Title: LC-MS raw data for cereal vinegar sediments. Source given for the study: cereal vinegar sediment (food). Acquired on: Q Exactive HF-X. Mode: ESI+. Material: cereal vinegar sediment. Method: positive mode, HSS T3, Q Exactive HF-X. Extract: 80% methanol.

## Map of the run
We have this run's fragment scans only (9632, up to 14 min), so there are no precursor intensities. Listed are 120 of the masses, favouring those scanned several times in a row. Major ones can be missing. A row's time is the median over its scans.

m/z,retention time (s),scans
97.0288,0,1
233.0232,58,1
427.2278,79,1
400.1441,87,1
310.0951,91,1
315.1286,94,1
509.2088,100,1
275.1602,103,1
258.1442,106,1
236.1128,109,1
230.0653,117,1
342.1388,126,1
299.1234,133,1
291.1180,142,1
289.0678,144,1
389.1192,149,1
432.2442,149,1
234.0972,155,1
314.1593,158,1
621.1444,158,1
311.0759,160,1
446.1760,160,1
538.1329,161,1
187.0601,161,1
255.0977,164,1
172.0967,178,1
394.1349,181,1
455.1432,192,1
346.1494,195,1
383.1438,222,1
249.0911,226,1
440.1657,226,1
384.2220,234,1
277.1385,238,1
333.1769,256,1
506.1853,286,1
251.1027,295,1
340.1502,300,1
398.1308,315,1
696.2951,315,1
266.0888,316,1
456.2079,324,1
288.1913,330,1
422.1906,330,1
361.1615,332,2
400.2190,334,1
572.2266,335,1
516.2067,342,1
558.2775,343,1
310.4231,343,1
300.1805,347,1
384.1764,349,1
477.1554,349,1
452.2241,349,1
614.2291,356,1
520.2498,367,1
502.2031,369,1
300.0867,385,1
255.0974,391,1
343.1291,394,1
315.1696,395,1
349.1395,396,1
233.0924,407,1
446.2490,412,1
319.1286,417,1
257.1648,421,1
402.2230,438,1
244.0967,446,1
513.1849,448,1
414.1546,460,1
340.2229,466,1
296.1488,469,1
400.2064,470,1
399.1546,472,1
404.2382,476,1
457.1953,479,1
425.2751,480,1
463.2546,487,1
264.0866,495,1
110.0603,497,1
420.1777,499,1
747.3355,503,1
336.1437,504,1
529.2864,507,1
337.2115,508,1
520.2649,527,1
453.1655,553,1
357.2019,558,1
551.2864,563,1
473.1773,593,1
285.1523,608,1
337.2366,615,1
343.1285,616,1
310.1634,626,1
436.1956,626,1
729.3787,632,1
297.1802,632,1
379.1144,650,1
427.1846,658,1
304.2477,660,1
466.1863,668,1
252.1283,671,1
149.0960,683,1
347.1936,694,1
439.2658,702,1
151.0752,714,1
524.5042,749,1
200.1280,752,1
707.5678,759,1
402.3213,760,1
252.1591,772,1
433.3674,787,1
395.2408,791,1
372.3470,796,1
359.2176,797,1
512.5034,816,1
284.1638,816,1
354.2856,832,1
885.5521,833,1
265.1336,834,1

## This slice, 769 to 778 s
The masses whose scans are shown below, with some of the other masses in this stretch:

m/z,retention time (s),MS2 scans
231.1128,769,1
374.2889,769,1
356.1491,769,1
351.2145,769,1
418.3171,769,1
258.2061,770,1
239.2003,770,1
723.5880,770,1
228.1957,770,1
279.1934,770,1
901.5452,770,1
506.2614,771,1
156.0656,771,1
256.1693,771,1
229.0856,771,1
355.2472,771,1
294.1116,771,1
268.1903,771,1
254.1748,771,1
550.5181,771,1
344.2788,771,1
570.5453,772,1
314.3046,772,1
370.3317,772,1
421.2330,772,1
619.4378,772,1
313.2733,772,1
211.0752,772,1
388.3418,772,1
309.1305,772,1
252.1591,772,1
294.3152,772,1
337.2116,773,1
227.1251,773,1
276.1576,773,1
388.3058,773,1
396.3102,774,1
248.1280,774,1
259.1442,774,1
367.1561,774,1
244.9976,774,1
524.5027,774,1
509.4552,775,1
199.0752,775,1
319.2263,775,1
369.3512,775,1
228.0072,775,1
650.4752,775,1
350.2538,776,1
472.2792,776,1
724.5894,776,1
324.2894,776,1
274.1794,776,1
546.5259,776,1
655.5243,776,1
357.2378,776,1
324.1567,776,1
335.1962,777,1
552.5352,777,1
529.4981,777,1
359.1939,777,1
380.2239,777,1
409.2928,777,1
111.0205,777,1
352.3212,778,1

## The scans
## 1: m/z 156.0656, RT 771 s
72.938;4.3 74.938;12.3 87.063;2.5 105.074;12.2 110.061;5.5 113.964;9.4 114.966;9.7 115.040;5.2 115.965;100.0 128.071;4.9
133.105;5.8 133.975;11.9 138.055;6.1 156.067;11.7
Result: Tentative composition C7H10NO3+. Possibly formed in the source. Much of the strong signal is not assigned to this ion.

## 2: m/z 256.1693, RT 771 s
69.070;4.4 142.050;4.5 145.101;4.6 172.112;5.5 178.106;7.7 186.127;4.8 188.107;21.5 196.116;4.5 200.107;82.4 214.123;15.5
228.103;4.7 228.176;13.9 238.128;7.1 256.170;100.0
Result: Composition C17H22NO+; not identified further.
Peaks:
  69.070 C5H9+
  145.101 C11H13+
  172.112 C12H14N+
  188.107 C12H14NO+
  200.107 C13H14NO+
  214.123 C14H16NO+
  228.176 C16H22N+
  256.170 C17H22NO+ (precursor)

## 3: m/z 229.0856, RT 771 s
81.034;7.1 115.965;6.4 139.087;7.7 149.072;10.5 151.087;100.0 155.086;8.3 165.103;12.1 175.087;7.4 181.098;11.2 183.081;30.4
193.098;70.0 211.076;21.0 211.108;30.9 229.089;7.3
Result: Tentative composition C14H13O3+.

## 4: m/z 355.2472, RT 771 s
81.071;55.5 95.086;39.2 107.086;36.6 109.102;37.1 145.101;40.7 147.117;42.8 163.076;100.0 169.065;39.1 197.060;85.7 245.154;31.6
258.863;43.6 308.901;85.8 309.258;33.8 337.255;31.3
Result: Likely formula C20H34O5 ([M+H]+, ion C20H35O5+).
Peaks:
  81.071 C6H9+
  95.086 C7H11+
  107.086 C8H11+
  109.102 C8H13+
  145.101 C11H13+
  147.117 C11H15+
  163.076 C10H11O2+
  169.065 C12H9O+
Ranked candidates for C20H34O5 [M+H]+:
  7% CC1CCC2(CO)C(C(=O)O)=CCCC2C1(C)CCC(CO)CCO
  4% alprostadil, CCCCCC(O)C=CC1C(O)CC(=O)C1CCCCCCC(=O)O
  89% other

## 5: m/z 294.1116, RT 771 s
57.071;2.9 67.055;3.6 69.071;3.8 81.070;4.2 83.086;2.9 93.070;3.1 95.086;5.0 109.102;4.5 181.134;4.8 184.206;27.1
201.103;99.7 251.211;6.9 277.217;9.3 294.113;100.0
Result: No confident match or formula.

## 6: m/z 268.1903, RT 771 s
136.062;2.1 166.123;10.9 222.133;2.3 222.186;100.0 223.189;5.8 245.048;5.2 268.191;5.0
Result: Likely formula C15H25NO3 ([M+H]+, ion C15H26NO3+).
Peaks:
  166.123 C10H16NO+
  222.186 C14H24NO+
  268.191 C15H26NO3+ (precursor)

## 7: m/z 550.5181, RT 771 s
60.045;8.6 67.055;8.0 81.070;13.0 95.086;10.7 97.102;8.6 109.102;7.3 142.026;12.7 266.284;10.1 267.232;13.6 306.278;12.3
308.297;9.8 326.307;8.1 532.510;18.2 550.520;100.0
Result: Tentatively the lipid Cer 35:1;O3 (C35H69NO4, [M+H-H2O]+).
Peaks:
  60.045 C2H6NO+
  67.055 C5H7+
  81.070 C6H9+
  95.086 C7H11+
  97.102 C7H13+
  109.102 C8H13+
  308.297 C20H38NO+
  326.307 C20H40NO2+
  532.510 C35H66NO2+
  550.520 C35H68NO3+ (precursor)

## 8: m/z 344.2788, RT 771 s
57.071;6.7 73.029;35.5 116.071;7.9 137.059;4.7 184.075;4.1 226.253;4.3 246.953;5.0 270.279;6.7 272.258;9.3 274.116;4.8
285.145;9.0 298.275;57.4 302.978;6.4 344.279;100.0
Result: Tentative formulas, best first: C19H38NO4+, score 0.90. If right, neutral C19H37NO4, [M+H]+. Assuming C19H38NO4+: fragment formulas: 298.275 C18H36NO2+, 226.253 C15H32N+, 116.071 C5H10NO2+, 73.029 C3H5O2+, 57.071 C4H9+. Losses from the precursor: CH2O2 to 298.275, C2H2O3 to 270.279.

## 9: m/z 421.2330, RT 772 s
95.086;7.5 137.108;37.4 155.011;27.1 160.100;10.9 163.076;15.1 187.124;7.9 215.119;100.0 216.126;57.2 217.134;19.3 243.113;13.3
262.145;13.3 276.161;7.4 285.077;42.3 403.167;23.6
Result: Tentative formulas, best first: C22H33N2O6+, score 0.26. By mass alone: 137.108 C8H13N2+, 95.086 C7H11+.

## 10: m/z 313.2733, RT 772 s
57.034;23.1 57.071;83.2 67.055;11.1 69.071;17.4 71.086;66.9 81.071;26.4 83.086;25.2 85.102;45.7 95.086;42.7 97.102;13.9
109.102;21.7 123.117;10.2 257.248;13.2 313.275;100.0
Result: Probably MG 16:0, C19H38O4, as [M+H-H2O]+.
Peaks:
  57.034 C3H5O+
  57.071 C4H9+
  67.055 C5H7+
  69.071 C5H9+
  71.086 C5H11+
  81.071 C6H9+
  83.086 C6H11+
  85.102 C6H13+
  95.086 C7H11+
  97.102 C7H13+
  109.102 C8H13+
  123.117 C9H15+
  257.248 C16H33O2+
  313.275 C19H37O3+ (precursor)

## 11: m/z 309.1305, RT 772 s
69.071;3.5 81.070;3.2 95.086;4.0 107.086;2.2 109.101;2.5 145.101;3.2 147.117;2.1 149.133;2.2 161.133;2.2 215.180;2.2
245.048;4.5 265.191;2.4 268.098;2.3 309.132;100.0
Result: Tentative composition C14H22NaO6+. This ion alone may not settle the call.
Peaks:
  69.071 C5H9+
  81.070 C6H9+
  95.086 C7H11+
  107.086 C8H11+
  109.101 C8H13+
  145.101 C11H13+
  147.117 C11H15+
  149.133 C11H17+
  161.133 C12H17+
  309.132 C14H22NaO6+ (precursor)

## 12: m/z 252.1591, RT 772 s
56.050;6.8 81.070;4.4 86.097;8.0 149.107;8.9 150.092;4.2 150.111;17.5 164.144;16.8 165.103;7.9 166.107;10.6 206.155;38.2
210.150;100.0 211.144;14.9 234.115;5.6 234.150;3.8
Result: Likely formula C14H21NO3 ([M+H]+, ion C14H22NO3+).
Peaks:
  56.050 C3H6N+
  81.070 C6H9+
  86.097 C5H12N+
  150.092 C9H12NO+
  164.144 C11H18N+
  206.155 C13H20NO+
  210.150 C12H20NO2+

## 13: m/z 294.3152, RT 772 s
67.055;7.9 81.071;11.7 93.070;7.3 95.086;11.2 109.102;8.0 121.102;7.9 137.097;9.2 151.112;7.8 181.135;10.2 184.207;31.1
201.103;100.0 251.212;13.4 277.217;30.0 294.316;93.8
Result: Tentative composition C20H40N+. This ion alone may not settle the call.

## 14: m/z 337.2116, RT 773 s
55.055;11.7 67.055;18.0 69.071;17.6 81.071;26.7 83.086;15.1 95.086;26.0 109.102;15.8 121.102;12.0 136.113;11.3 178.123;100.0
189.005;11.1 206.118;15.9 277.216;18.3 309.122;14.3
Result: Tentative formulas, best first: C18H29N2O4+, score 0.38. By mass alone: 136.113 C9H14N+, 121.102 C9H13+, 109.102 C8H13+, 95.086 C7H11+, 83.086 C6H11+, 81.071 C6H9+, 69.071 C5H9+, 67.055 C5H7+.

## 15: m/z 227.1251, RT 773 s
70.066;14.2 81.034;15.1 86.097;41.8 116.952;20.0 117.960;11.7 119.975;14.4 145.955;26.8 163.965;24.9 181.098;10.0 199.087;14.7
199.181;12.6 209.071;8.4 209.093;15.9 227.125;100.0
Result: Unknown.

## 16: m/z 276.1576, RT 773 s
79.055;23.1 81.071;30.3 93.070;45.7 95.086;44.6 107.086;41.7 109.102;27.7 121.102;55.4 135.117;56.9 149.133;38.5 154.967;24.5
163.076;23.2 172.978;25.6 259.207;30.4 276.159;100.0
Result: By mass alone: 149.133 C11H17+, 135.117 C10H15+, 121.102 C9H13+, 109.102 C8H13+, 107.086 C8H11+, 95.086 C7H11+, 93.070 C7H9+, 81.071 C6H9+, 79.055 C6H7+.

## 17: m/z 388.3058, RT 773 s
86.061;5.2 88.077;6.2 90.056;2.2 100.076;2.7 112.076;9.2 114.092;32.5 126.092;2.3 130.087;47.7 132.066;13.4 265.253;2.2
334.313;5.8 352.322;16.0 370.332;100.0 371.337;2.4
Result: By mass alone: 132.066 C5H10NO3+, 130.087 C6H12NO2+, 114.092 C6H12NO+, 112.076 C6H10NO+, 88.077 C4H10NO+, 86.061 C4H8NO+.

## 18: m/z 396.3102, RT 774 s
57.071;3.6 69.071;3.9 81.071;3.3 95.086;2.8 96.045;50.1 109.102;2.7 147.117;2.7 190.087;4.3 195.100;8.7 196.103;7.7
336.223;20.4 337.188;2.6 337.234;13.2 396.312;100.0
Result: By mass alone: 147.117 C11H15+, 109.102 C8H13+, 96.045 C5H6NO+, 95.086 C7H11+, 81.071 C6H9+, 69.071 C5H9+, 57.071 C4H9+.

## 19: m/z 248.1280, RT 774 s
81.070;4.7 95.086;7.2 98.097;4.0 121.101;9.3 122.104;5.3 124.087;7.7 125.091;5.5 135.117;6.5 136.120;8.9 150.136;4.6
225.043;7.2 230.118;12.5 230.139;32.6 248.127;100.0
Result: Losses from the precursor: H2O to 230.118. By mass alone: 135.117 C10H15+, 121.101 C9H13+, 98.097 C6H12N+, 95.086 C7H11+, 81.070 C6H9+.

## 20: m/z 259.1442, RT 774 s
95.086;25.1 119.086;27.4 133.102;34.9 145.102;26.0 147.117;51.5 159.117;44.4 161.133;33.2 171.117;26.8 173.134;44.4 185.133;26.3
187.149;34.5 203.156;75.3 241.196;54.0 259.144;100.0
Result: By mass alone: 173.134 C13H17+, 161.133 C12H17+, 159.117 C12H15+, 147.117 C11H15+, 145.102 C11H13+, 133.102 C10H13+, 119.086 C9H11+, 95.086 C7H11+.

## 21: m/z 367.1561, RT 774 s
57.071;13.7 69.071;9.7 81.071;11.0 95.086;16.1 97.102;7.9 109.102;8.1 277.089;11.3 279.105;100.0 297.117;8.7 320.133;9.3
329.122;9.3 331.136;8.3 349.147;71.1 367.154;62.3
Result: Tentative formulas, best first: C20H20FN4O2+, score 0.75. If right, neutral C20H19FN4O2, [M+H]+. Assuming C20H20FN4O2+: fragments: 349.147 C20H18FN4O+, 331.136 C20H16FN4+, 279.105 C16H12FN4+, 277.089 C16H10FN4+, 109.102 C8H13+, 97.102 C7H13+, 95.086 C7H11+, 81.071 C6H9+, 69.071 C5H9+, 57.071 C4H9+. Losses from the precursor: H2O to 349.147.

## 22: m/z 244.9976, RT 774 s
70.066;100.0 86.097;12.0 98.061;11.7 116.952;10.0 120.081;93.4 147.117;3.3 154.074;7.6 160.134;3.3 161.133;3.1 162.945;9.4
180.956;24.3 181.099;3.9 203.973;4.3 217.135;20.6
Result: No confident match or formula.

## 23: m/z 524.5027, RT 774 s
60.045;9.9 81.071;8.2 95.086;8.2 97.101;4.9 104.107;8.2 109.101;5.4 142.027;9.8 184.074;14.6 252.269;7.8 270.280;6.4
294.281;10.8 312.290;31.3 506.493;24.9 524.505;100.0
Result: By mass alone: 109.101 C8H13+, 104.107 C5H14NO+, 97.101 C7H13+, 95.086 C7H11+, 81.071 C6H9+. Possible markers: 104.107 (choline).

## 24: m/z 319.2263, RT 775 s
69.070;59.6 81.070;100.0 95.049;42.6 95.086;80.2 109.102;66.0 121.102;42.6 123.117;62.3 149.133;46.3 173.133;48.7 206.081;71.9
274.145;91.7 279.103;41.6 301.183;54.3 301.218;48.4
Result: Composition C20H31O3+; not identified further.
Peaks:
  69.070 C5H9+
  81.070 C6H9+
  95.049 C6H7O+
  95.086 C7H11+
  109.102 C8H13+
  121.102 C9H13+
  123.117 C9H15+
  149.133 C11H17+
  173.133 C13H17+
  301.218 C20H29O2+

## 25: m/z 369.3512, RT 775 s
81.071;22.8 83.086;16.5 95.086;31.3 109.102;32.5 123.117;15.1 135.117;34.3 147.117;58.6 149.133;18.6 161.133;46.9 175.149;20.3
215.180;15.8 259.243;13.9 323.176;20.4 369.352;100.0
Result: Composition C27H45+; not identified further. Class: Steroids and steroid derivatives.
Peaks:
  81.071 C6H9+
  83.086 C6H11+
  95.086 C7H11+
  109.102 C8H13+
  123.117 C9H15+
  135.117 C10H15+
  147.117 C11H15+
  149.133 C11H17+
  161.133 C12H17+
  175.149 C13H19+
  215.180 C16H23+
  259.243 C19H31+
  369.352 C27H45+ (precursor)

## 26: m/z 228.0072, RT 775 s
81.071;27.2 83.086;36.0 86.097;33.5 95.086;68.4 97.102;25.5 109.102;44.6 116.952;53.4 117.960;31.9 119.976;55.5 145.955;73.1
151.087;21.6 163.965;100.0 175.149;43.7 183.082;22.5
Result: No annotation.

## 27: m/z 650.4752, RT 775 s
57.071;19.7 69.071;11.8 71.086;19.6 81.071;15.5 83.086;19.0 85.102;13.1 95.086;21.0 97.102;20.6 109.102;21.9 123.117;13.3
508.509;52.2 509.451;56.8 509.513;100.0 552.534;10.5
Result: Composition C34H69NO8P+; not identified further.
Peaks:
  57.071 C4H9+
  69.071 C5H9+
  71.086 C5H11+
  81.071 C6H9+
  83.086 C6H11+
  85.102 C6H13+
  95.086 C7H11+
  97.102 C7H13+
  109.102 C8H13+
  123.117 C9H15+

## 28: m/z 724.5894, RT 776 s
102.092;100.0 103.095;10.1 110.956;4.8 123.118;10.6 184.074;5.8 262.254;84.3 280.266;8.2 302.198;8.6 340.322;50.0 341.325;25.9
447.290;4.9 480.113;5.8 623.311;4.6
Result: Tentative formulas, best first: C46H78NO5+, score 0.20. By mass alone: 123.118 C9H15+, 102.092 C5H12NO+.

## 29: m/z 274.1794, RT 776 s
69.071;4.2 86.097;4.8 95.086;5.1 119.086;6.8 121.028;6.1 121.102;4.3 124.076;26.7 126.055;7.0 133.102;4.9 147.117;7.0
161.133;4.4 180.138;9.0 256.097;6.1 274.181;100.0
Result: Tentative composition C17H24NO2+. A better scan would help confirm this.
Peaks:
  69.071 C5H9+
  86.097 C5H12N+
  95.086 C7H11+
  119.086 C9H11+
  121.028 C7H5O2+
  121.102 C9H13+
  124.076 C7H10NO+
  126.055 C6H8NO2+
  133.102 C10H13+
  147.117 C11H15+
  161.133 C12H17+
  180.138 C11H18NO+
  274.181 C17H24NO2+ (precursor)
Ranked candidates for C17H20O2 [M+NH4]+:
  11% Bisphenol C, Cc1cc(C(C)(C)c2ccc(O)c(C)c2)ccc1O
  89% other

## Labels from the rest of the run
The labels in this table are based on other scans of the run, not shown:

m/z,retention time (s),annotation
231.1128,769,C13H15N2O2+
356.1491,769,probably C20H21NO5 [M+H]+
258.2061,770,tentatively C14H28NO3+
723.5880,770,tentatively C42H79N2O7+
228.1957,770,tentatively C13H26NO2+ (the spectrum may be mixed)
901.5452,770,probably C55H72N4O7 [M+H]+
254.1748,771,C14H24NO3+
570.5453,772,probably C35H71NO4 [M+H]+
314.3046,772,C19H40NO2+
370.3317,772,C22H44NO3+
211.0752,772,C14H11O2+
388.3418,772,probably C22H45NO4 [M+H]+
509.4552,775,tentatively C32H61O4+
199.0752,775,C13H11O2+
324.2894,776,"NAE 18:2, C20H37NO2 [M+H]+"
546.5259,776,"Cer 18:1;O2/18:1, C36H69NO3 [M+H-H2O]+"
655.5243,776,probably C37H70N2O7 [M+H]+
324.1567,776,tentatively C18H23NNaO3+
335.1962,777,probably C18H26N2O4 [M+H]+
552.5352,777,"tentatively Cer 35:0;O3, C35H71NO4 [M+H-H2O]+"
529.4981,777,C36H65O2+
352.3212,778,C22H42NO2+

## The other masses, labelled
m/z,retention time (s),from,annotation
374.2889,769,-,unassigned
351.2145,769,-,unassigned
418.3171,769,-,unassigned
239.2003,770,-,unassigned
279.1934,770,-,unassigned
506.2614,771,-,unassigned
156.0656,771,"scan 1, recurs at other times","tentatively C7H10NO3+ (the spectrum may be mixed) (perhaps background, or a peak's tail)"
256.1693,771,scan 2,C17H22NO+
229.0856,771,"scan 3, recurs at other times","tentatively C14H13O3+ (perhaps background, or a peak's tail)"
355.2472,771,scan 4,probably C20H34O5 [M+H]+
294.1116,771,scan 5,unassigned
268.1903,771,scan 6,probably C15H25NO3 [M+H]+
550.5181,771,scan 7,"tentatively Cer 35:1;O3, C35H69NO4 [M+H-H2O]+"
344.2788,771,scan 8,unassigned
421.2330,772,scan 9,unassigned
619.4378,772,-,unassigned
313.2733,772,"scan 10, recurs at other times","likely MG 16:0, C19H38O4 [M+H-H2O]+ (perhaps background, or a peak's tail)"
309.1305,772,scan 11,tentatively C14H22NaO6+
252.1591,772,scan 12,probably C14H21NO3 [M+H]+
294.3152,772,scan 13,tentatively C20H40N+
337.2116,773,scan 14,unassigned
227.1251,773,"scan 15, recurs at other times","unassigned (perhaps background, or a peak's tail)"
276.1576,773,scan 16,unassigned
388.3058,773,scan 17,unassigned
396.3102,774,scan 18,unassigned
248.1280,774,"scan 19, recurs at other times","unassigned (perhaps background, or a peak's tail)"
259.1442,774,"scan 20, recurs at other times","unassigned (perhaps background, or a peak's tail)"
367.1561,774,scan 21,unassigned
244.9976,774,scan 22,unassigned
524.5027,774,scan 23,unassigned
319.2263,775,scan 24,C20H31O3+
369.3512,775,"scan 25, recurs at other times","C27H45+ (perhaps background, or a peak's tail)"
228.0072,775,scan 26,unassigned
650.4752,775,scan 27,C34H69NO8P+
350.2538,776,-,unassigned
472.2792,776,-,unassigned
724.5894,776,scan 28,unassigned
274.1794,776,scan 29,tentatively C17H24NO2+
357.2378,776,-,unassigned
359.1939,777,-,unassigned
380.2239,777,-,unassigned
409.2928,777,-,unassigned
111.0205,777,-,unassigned